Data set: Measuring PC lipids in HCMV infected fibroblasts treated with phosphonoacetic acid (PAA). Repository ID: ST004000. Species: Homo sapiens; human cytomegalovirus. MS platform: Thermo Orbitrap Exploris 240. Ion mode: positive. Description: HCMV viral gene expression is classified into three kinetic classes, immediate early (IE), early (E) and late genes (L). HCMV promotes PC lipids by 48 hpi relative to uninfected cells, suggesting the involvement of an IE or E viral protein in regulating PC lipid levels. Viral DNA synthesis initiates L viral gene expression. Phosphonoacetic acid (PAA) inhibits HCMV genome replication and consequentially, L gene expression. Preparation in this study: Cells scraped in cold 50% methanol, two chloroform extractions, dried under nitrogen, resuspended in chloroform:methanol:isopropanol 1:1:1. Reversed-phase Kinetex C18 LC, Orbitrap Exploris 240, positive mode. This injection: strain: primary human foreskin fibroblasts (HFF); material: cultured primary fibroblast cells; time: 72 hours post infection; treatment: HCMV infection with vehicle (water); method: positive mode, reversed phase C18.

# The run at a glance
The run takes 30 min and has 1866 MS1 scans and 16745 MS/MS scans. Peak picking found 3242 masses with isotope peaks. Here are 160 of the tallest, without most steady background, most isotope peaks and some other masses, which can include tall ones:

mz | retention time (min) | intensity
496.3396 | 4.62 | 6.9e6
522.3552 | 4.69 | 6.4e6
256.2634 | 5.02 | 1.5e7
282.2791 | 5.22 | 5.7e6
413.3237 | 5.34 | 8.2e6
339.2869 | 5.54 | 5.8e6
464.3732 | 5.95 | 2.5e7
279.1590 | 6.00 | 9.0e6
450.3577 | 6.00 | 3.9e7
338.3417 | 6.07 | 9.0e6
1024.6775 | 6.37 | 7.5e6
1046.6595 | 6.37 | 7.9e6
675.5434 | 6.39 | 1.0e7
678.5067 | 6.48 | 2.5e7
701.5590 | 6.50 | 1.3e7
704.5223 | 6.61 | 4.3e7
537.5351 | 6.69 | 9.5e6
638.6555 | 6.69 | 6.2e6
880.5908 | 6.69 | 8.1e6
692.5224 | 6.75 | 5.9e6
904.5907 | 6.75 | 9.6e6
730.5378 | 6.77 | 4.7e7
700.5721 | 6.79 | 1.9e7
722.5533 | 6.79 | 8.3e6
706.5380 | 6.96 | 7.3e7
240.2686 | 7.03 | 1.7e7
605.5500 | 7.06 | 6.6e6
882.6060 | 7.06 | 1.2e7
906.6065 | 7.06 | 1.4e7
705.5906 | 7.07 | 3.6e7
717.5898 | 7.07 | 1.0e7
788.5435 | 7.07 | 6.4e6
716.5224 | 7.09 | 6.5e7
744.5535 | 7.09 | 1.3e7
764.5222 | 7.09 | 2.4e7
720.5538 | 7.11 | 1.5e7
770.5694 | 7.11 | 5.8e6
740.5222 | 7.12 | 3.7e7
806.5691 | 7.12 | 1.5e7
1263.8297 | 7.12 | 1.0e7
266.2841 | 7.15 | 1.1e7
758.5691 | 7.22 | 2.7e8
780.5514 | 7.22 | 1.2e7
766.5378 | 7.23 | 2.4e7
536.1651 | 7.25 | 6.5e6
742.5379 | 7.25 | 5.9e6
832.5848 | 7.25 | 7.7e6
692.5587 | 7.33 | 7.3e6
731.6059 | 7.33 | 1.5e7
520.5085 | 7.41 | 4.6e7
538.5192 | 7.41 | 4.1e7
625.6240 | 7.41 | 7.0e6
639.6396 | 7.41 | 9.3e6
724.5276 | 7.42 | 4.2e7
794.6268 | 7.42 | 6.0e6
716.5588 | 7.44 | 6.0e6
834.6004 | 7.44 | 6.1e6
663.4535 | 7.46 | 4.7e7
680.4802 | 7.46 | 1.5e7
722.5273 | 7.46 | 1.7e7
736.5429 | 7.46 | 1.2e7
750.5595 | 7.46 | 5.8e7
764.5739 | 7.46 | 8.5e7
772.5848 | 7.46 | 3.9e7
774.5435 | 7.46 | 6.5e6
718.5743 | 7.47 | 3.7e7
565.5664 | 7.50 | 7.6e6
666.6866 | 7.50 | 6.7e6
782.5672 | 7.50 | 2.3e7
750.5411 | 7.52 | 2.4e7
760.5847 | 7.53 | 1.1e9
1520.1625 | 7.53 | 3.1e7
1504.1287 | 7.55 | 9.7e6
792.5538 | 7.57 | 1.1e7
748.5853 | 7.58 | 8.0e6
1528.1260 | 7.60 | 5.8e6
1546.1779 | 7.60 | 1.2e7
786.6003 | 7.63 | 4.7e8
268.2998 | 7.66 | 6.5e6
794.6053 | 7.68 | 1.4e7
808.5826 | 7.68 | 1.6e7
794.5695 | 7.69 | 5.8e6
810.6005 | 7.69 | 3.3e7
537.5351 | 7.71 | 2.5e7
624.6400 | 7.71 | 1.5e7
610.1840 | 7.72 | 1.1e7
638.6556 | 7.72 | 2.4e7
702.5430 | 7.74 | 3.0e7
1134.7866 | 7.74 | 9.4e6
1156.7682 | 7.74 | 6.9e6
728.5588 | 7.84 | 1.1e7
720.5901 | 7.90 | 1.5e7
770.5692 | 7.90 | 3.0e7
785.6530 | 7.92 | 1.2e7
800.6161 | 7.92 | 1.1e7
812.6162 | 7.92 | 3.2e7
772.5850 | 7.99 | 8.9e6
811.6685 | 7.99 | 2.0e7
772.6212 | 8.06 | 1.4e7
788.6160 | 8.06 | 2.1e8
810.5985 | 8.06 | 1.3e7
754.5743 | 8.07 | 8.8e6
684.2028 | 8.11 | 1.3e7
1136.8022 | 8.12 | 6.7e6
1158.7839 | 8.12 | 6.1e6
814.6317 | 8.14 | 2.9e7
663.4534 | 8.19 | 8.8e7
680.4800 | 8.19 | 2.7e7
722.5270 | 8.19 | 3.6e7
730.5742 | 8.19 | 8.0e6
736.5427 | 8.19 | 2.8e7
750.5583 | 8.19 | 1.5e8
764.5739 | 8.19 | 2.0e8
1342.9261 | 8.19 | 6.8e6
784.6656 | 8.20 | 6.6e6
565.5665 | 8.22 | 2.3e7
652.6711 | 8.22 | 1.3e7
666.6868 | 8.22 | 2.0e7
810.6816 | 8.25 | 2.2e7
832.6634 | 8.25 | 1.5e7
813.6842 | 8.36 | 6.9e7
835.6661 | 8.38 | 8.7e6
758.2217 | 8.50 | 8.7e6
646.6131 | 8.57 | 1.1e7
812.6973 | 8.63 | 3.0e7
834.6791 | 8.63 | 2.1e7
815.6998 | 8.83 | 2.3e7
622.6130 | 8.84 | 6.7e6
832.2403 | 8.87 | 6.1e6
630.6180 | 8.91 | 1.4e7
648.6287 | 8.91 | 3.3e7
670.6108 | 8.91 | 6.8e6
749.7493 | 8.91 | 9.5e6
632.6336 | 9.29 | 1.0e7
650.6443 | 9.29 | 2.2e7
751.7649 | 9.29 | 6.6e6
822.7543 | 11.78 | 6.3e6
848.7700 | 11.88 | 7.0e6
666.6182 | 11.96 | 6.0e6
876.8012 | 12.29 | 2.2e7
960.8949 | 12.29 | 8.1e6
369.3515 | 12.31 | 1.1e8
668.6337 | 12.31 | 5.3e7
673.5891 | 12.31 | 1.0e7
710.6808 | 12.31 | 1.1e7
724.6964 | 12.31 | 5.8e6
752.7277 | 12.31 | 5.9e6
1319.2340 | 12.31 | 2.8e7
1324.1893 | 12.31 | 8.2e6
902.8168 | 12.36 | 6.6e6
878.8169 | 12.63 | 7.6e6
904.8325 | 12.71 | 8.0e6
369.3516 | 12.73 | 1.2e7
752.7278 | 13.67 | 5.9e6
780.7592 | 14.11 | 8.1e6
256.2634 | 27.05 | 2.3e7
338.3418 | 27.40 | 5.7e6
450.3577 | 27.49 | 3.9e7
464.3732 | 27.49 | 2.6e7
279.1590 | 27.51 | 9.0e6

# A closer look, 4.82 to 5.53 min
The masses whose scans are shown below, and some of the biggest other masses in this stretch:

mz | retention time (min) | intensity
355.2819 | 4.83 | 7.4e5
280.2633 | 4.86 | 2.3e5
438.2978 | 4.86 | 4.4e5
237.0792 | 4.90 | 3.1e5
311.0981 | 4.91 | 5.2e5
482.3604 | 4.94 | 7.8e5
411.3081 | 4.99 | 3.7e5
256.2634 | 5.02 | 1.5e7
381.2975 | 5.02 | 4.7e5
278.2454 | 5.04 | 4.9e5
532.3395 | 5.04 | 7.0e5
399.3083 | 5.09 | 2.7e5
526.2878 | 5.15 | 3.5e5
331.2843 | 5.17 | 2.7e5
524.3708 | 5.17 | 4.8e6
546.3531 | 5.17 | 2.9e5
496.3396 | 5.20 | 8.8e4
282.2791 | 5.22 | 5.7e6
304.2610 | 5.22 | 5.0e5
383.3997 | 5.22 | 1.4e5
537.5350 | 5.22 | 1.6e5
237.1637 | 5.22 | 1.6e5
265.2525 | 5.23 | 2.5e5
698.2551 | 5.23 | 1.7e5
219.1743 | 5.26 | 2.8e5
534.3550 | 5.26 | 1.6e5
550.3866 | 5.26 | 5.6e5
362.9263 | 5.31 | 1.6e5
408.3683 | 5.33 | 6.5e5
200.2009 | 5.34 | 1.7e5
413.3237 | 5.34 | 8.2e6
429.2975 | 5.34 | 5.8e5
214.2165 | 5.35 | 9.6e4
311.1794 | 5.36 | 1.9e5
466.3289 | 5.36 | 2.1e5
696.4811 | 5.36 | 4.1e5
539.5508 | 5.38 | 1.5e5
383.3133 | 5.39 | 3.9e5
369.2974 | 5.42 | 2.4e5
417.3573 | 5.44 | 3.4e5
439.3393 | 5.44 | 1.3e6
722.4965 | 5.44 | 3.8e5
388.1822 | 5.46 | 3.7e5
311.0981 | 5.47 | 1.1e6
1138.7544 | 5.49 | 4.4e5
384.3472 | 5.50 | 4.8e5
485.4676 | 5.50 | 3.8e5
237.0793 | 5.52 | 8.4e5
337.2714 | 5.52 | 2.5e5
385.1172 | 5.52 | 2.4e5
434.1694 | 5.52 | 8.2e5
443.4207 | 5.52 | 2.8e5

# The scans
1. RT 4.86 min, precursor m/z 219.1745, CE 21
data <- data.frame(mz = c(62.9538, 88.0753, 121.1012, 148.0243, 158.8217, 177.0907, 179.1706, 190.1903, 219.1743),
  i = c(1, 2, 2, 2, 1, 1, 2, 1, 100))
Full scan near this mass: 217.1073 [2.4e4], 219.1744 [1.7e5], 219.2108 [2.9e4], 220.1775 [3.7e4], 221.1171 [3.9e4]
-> Ion formula probably C15H23O+.

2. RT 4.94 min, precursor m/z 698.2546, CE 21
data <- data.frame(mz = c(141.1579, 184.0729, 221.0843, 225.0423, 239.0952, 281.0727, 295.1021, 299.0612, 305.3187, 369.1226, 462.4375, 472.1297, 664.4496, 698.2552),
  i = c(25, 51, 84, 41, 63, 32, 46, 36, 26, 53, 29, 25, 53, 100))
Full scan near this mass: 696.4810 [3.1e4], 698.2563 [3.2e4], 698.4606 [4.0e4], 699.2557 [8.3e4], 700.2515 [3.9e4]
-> Reads as siloxane background ion. A better scan would help confirm this. The spectrum may be mixed.

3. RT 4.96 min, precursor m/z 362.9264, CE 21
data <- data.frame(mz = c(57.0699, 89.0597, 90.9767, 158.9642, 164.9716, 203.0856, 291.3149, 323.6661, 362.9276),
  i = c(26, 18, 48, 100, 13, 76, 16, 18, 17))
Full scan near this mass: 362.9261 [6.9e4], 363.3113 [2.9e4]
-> Reads as salt cluster ion.

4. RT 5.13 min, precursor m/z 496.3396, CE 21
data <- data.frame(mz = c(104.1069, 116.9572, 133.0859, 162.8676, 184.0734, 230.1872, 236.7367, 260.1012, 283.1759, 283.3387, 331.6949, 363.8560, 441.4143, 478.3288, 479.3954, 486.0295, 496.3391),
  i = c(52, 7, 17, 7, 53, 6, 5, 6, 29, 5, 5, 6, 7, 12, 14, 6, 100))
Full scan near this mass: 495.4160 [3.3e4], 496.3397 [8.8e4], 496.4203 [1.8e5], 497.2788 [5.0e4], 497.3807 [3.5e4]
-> Composition C24H51NO7P+; not identified further. Likely class: Glycerophospholipids.
Peak formulas, by exact mass: 104.1069 C5H14NO+; 184.0734 C5H15NO4P+; 478.3288 C24H49NO6P+ loss of H2O; 496.3391 precursor

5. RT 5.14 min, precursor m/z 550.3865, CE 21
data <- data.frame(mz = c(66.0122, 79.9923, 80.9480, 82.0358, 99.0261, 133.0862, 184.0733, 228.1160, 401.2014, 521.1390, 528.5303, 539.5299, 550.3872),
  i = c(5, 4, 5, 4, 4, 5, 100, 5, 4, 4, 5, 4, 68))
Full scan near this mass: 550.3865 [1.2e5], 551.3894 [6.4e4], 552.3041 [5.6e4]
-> C28H57NO7P+; most likely C28H56NO7P as [M+H]+. No structure assigned.
Peak formulas, by exact mass: 184.0733 C5H15NO4P+; 550.3872 precursor

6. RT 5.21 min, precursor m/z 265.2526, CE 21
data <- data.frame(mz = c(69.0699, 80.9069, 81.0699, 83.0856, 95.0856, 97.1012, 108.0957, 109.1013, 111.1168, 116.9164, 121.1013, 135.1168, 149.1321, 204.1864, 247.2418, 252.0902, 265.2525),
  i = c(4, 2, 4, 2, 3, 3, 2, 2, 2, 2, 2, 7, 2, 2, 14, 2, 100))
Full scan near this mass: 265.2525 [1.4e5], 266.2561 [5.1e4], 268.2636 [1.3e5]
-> Composition C18H33O+; not identified further. Likely class: Fatty Acyls.
Peak formulas, by exact mass: 69.0699 C5H9+; 81.0699 C6H9+; 83.0856 C6H11+; 95.0856 C7H11+; 97.1012 C7H13+; 109.1013 C8H13+; 111.1168 C8H15+; 121.1013 C9H13+; 135.1168 C10H15+; 149.1321 C11H17+; 204.1864 C15H24+•; 247.2418 C18H31+ loss of H2O; 265.2525 precursor

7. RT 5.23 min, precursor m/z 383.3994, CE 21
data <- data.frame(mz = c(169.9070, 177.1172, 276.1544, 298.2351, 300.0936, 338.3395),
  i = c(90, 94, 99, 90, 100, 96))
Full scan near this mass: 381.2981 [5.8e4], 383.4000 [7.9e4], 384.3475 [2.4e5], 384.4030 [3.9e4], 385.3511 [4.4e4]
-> Ion formula probably C24H51N2O+. Another ion of the same compound would help confirm this.

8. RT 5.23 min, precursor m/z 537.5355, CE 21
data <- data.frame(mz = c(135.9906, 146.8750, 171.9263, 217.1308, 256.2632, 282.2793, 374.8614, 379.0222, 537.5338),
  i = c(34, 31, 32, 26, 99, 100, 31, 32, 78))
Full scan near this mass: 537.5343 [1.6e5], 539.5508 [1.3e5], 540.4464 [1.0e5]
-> Ion formula probably C34H69N2O2+.
Structure candidates for C34H68N2O2 [M+H]+, most likely first: N-[2-(hexadecanoylamino)ethyl]hexadecanamide, CCCCCCCCCCCCCCCC(=O)NCCNC(=O)CCCCCCCCCCCCCCC, p=0.27; 18-(hexadecanoylamino)octadecanamide, CCCCCCCCCCCCCCCC(=O)NCCCCCCCCCCCCCCCCCC(N)=O, p=0.08; 2-[1-(hexadecanoylamino)ethyl]hexadecanamide, CCCCCCCCCCCCCCCC(=O)NC(C)C(CCCCCCCCCCCCCC)C(N)=O, p=0.05; something else, p=0.60
Peak formulas, by exact mass: 256.2632 C16H34NO+; 282.2793 C18H36NO+; 537.5338 precursor

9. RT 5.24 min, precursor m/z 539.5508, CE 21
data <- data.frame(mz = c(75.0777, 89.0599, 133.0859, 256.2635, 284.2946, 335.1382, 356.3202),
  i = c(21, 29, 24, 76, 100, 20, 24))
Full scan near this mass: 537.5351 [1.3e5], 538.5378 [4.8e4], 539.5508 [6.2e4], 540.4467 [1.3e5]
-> Composition C34H71N2O2+; not identified further. Likely class: Fatty Acyls.
Peak formulas, by exact mass: 256.2635 C16H34NO+; 284.2946 C18H38NO+

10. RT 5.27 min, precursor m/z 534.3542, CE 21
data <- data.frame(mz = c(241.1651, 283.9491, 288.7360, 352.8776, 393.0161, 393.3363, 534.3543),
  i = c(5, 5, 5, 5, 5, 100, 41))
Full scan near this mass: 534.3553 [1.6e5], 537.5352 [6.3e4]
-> lysophosphatidylethanolamine; LPE 22:2; C27H52NO7P; [M+H]+.
Peak formulas, by exact mass: 393.3363 C25H45O3+; 534.3543 precursor

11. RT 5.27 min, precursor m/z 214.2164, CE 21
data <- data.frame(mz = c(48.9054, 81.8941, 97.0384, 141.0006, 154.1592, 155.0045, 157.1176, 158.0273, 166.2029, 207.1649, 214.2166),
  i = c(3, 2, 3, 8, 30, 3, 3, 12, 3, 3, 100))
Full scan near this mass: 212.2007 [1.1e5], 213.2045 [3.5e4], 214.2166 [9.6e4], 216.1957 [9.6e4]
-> Ion formula probably C13H28NO+. The call may need more than this one scan.
Peak formulas, by exact mass: 154.1592 C10H20N+ loss of C3H8O; 214.2166 precursor

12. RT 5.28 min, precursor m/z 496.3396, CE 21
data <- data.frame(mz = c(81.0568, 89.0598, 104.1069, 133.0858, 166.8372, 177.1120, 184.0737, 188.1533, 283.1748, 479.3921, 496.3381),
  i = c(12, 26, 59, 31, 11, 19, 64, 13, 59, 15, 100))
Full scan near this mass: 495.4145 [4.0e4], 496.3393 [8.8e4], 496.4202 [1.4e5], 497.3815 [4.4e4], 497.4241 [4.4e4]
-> Composition C24H51NO7P+; not identified further.
Peak formulas, by exact mass: 104.1069 C5H14NO+; 184.0737 C5H15NO4P+; 496.3381 precursor

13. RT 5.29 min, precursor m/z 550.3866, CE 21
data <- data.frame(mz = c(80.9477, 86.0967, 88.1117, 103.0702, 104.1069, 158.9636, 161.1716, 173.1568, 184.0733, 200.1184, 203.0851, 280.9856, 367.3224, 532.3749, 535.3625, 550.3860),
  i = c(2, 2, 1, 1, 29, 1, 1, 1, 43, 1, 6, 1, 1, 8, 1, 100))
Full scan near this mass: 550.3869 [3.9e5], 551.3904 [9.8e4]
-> Fragments are those of a lysophosphatidylcholine. Mass fits LPC 20:1, C28H56NO7P, as [M+H]+.
Peak formulas, by exact mass: 104.1069 C5H14NO+; 184.0733 C5H15NO4P+; 203.0851 C16H11+; 532.3749 C28H55NO6P+ loss of H2O; 550.3860 precursor

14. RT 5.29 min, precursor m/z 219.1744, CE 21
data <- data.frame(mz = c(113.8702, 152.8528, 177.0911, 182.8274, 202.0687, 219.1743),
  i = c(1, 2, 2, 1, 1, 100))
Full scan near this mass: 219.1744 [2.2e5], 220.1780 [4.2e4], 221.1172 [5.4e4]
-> Composition C15H23O+; not identified further. A better scan would help confirm this.

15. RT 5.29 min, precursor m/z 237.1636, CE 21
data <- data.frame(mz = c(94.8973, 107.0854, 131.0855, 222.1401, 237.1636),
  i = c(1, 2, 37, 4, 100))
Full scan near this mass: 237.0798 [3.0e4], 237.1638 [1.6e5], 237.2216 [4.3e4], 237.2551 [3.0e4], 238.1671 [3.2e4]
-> Composition C18H21+; not identified further.
Structure candidates, most likely first: 1,1-bis(3,5-dimethylphenyl)ethanol, Cc1cc(C)cc(C(C)(O)c2cc(C)cc(C)c2)c1 as [M+H-H2O]+, p=0.08; 4-[1-(3,4-dimethylphenyl)ethenyl]-1,2-dimethylbenzene, C=C(c1ccc(C)c(C)c1)c1ccc(C)c(C)c1 as [M+H]+, p=0.05; 1-[1-(3,5-dimethylphenyl)ethenyl]-3,5-dimethylbenzene, C=C(c1cc(C)cc(C)c1)c1cc(C)cc(C)c1 as [M+H]+, p=0.04; 1,1-bis(2,5-dimethylphenyl)ethanol, Cc1ccc(C)c(C(C)(O)c2cc(C)ccc2C)c1 as [M+H-H2O]+, p=0.03; something else, p=0.80
Peak formulas, by exact mass: 107.0854 C8H11+; 131.0855 C10H11+; 222.1401 C17H18+•; 237.1636 precursor

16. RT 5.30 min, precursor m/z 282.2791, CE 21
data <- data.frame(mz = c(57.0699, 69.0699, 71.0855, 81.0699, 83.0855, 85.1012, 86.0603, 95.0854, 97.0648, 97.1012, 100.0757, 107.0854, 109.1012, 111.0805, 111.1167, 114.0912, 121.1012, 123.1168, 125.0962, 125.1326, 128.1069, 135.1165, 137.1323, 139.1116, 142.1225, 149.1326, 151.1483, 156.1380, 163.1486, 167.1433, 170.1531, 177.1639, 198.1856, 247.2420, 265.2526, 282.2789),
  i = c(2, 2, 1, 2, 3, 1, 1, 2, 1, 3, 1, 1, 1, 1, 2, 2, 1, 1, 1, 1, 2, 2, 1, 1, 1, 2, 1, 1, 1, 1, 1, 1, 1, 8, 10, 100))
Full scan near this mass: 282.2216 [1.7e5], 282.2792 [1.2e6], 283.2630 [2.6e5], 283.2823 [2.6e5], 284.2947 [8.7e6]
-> A weak lead: FA 18:1 amide, C18H35NO, [M+H]+.
Peak formulas, by exact mass: 57.0699 C4H9+; 69.0699 C5H9+; 71.0855 C5H11+; 81.0699 C6H9+; 83.0855 C6H11+; 85.1012 C6H13+; 86.0603 C4H8NO+; 95.0854 C7H11+; 97.0648 C6H9O+; 97.1012 C7H13+; 100.0757 C5H10NO+; 107.0854 C8H11+; 109.1012 C8H13+; 111.0805 C7H11O+; 111.1167 C8H15+; 114.0912 C6H12NO+; 121.1012 C9H13+; 123.1168 C9H15+; 125.0962 C8H13O+; 125.1326 C9H17+; 128.1069 C7H14NO+; 135.1165 C10H15+; 137.1323 C10H17+; 139.1116 C9H15O+; 142.1225 C8H16NO+; 149.1326 C11H17+; 151.1483 C11H19+; 156.1380 C9H18NO+; 167.1433 C11H19O+; 170.1531 C10H20NO+; 198.1856 C12H24NO+ loss of C6H12; 247.2420 C18H31+ loss of H2O + NH3; 265.2526 C18H33O+ loss of NH3; 282.2789 precursor

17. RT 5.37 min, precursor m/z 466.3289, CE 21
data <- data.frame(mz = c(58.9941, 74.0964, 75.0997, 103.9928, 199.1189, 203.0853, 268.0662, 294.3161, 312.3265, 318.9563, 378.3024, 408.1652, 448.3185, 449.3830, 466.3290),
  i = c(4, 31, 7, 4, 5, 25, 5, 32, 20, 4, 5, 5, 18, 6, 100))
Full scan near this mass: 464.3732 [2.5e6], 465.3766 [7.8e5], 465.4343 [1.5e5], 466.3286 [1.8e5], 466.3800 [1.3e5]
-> Composition C23H49NO6P+; not identified further. Likely class: Glycerophospholipids.
Structure candidates for C23H48NO6P [M+H]+, most likely first: CCCCCCCCC=CCCCCCCCCNCCOP(=O)(O)OCC(O)CO (in silico), p=0.07; CCCCCCCCC=CCCCCCCCCC(CN)OP(=O)(O)OCC(O)CO, p=0.05; something else, p=0.88
Peak formulas, by exact mass: 74.0964 C4H12N+; 294.3161 C20H40N+; 312.3265 C20H42NO+; 448.3185 C23H47NO5P+ loss of H2O; 466.3290 precursor

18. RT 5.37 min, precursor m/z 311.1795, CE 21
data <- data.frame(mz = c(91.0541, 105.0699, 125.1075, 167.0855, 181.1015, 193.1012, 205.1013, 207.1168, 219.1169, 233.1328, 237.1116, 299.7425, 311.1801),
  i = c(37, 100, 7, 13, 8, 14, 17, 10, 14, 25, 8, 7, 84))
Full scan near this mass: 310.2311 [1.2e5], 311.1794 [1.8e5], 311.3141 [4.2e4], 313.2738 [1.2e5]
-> Level 4: C24H23+.
Peak formulas, by exact mass: 91.0541 C7H7+; 105.0699 C8H9+; 167.0855 C13H11+; 181.1015 C14H13+; 193.1012 C15H13+; 205.1013 C16H13+; 207.1168 C16H15+; 219.1169 C17H15+ loss of C7H8; 233.1328 C18H17+ loss of C6H6; 311.1801 precursor

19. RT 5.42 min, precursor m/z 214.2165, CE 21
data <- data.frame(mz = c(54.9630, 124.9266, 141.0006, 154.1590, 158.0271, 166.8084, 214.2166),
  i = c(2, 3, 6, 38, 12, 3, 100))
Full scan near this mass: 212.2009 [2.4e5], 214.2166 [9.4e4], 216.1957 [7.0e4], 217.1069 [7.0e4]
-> C13H28NO+; most likely C13H27NO as [M+H]+. No structure assigned.
Peak formulas, by exact mass: 154.1590 C10H20N+ loss of C3H8O; 214.2166 precursor

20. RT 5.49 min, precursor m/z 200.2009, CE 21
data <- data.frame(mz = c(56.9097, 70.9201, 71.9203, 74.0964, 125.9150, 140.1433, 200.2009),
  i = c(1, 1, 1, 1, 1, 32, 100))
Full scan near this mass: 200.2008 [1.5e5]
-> C12H26NO+; most likely C12H25NO as [M+H]+. No structure assigned.
Peak formulas, by exact mass: 140.1433 C9H18N+ loss of C3H8O; 200.2009 precursor

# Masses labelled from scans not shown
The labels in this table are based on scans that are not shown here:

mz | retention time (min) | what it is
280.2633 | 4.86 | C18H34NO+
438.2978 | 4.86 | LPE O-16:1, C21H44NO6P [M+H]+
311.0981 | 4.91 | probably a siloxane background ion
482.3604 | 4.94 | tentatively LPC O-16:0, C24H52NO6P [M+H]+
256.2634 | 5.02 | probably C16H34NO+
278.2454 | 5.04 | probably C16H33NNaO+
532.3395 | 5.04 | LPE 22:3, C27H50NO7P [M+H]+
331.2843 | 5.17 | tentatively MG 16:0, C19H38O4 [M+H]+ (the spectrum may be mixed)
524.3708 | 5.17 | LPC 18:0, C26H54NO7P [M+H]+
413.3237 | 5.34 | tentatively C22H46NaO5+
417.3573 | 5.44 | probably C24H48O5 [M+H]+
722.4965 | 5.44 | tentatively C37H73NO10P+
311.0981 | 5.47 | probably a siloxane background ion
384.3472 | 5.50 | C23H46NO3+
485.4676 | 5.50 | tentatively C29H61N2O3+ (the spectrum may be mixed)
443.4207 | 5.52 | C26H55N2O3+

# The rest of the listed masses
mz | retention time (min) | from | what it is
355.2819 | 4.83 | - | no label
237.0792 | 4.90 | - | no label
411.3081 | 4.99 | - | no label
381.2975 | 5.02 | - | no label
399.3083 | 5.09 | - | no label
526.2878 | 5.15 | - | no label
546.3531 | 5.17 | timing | probably [M+Na]+ of the molecule that gives 524.3708 (LPC 18:0)
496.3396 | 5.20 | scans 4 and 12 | C24H51NO7P+
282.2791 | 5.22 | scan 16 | tentatively FA 18:1 amide, C18H35NO [M+H]+, usually a lab contaminant
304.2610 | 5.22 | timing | probably [M+Na]+ of the molecule that gives 282.2791 (tentatively FA 18:1 amide), usually a lab contaminant
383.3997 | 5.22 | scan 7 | tentatively C24H51N2O+
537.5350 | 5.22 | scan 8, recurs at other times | tentatively C34H69N2O2+ (perhaps background, or a peak's tail)
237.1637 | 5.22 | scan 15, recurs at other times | C18H21+ (perhaps background, or a peak's tail)
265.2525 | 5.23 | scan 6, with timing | probably [M+H-NH3]+ of the molecule that gives 282.2791 (tentatively FA 18:1 amide), usually a lab contaminant
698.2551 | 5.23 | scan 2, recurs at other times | probably a siloxane background ion (perhaps background, or a peak's tail)
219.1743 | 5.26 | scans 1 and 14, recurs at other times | tentatively C15H23O+ (perhaps background, or a peak's tail)
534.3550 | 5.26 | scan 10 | LPE 22:2, C27H52NO7P [M+H]+
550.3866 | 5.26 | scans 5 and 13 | LPC 20:1, C28H56NO7P [M+H]+
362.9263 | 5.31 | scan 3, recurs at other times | probably a salt cluster ion (perhaps background, or a peak's tail)
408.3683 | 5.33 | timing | probably [M+NH4]+ of the molecule that gives 413.3237 (tentatively C22H46O5)
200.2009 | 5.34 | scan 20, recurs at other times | probably C12H25NO [M+H]+ (perhaps background, or a peak's tail)
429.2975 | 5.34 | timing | probably [M+K]+ of the molecule that gives 413.3237 (tentatively C22H46O5)
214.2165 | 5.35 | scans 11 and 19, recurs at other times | probably C13H27NO [M+H]+ (perhaps background, or a peak's tail)
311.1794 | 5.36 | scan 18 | C24H23+
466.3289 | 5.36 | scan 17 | C23H49NO6P+
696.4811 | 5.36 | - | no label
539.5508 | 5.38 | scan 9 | C34H71N2O2+
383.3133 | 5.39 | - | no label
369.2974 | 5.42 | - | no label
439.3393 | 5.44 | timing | probably [M+Na]+ of the molecule that gives 417.3573 (C24H48O5)
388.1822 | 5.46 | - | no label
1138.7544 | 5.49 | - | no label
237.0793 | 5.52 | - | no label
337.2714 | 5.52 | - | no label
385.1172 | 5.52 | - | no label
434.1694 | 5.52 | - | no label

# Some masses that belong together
- At 5.17 min, 2 masses probably come from one molecule, LPC 18:0 (C26H54NO7P): 524.3708 [M+H]+ and 546.3531 [M+Na]+.
- At 5.22 min, 3 masses probably come from one molecule, tentatively FA 18:1 amide (C18H35NO), usually a lab contaminant: 282.2791 [M+H]+, 304.2610 [M+Na]+ and 265.2525 [M+H-NH3]+.
- At 5.34 min, 3 masses probably come from one molecule, C22H46O5: 413.3237 [M+Na]+, 408.3683 [M+NH4]+ and 429.2975 [M+K]+.
- At 5.44 min, 2 masses probably come from one molecule, C24H48O5: 417.3573 [M+H]+ and 439.3393 [M+Na]+.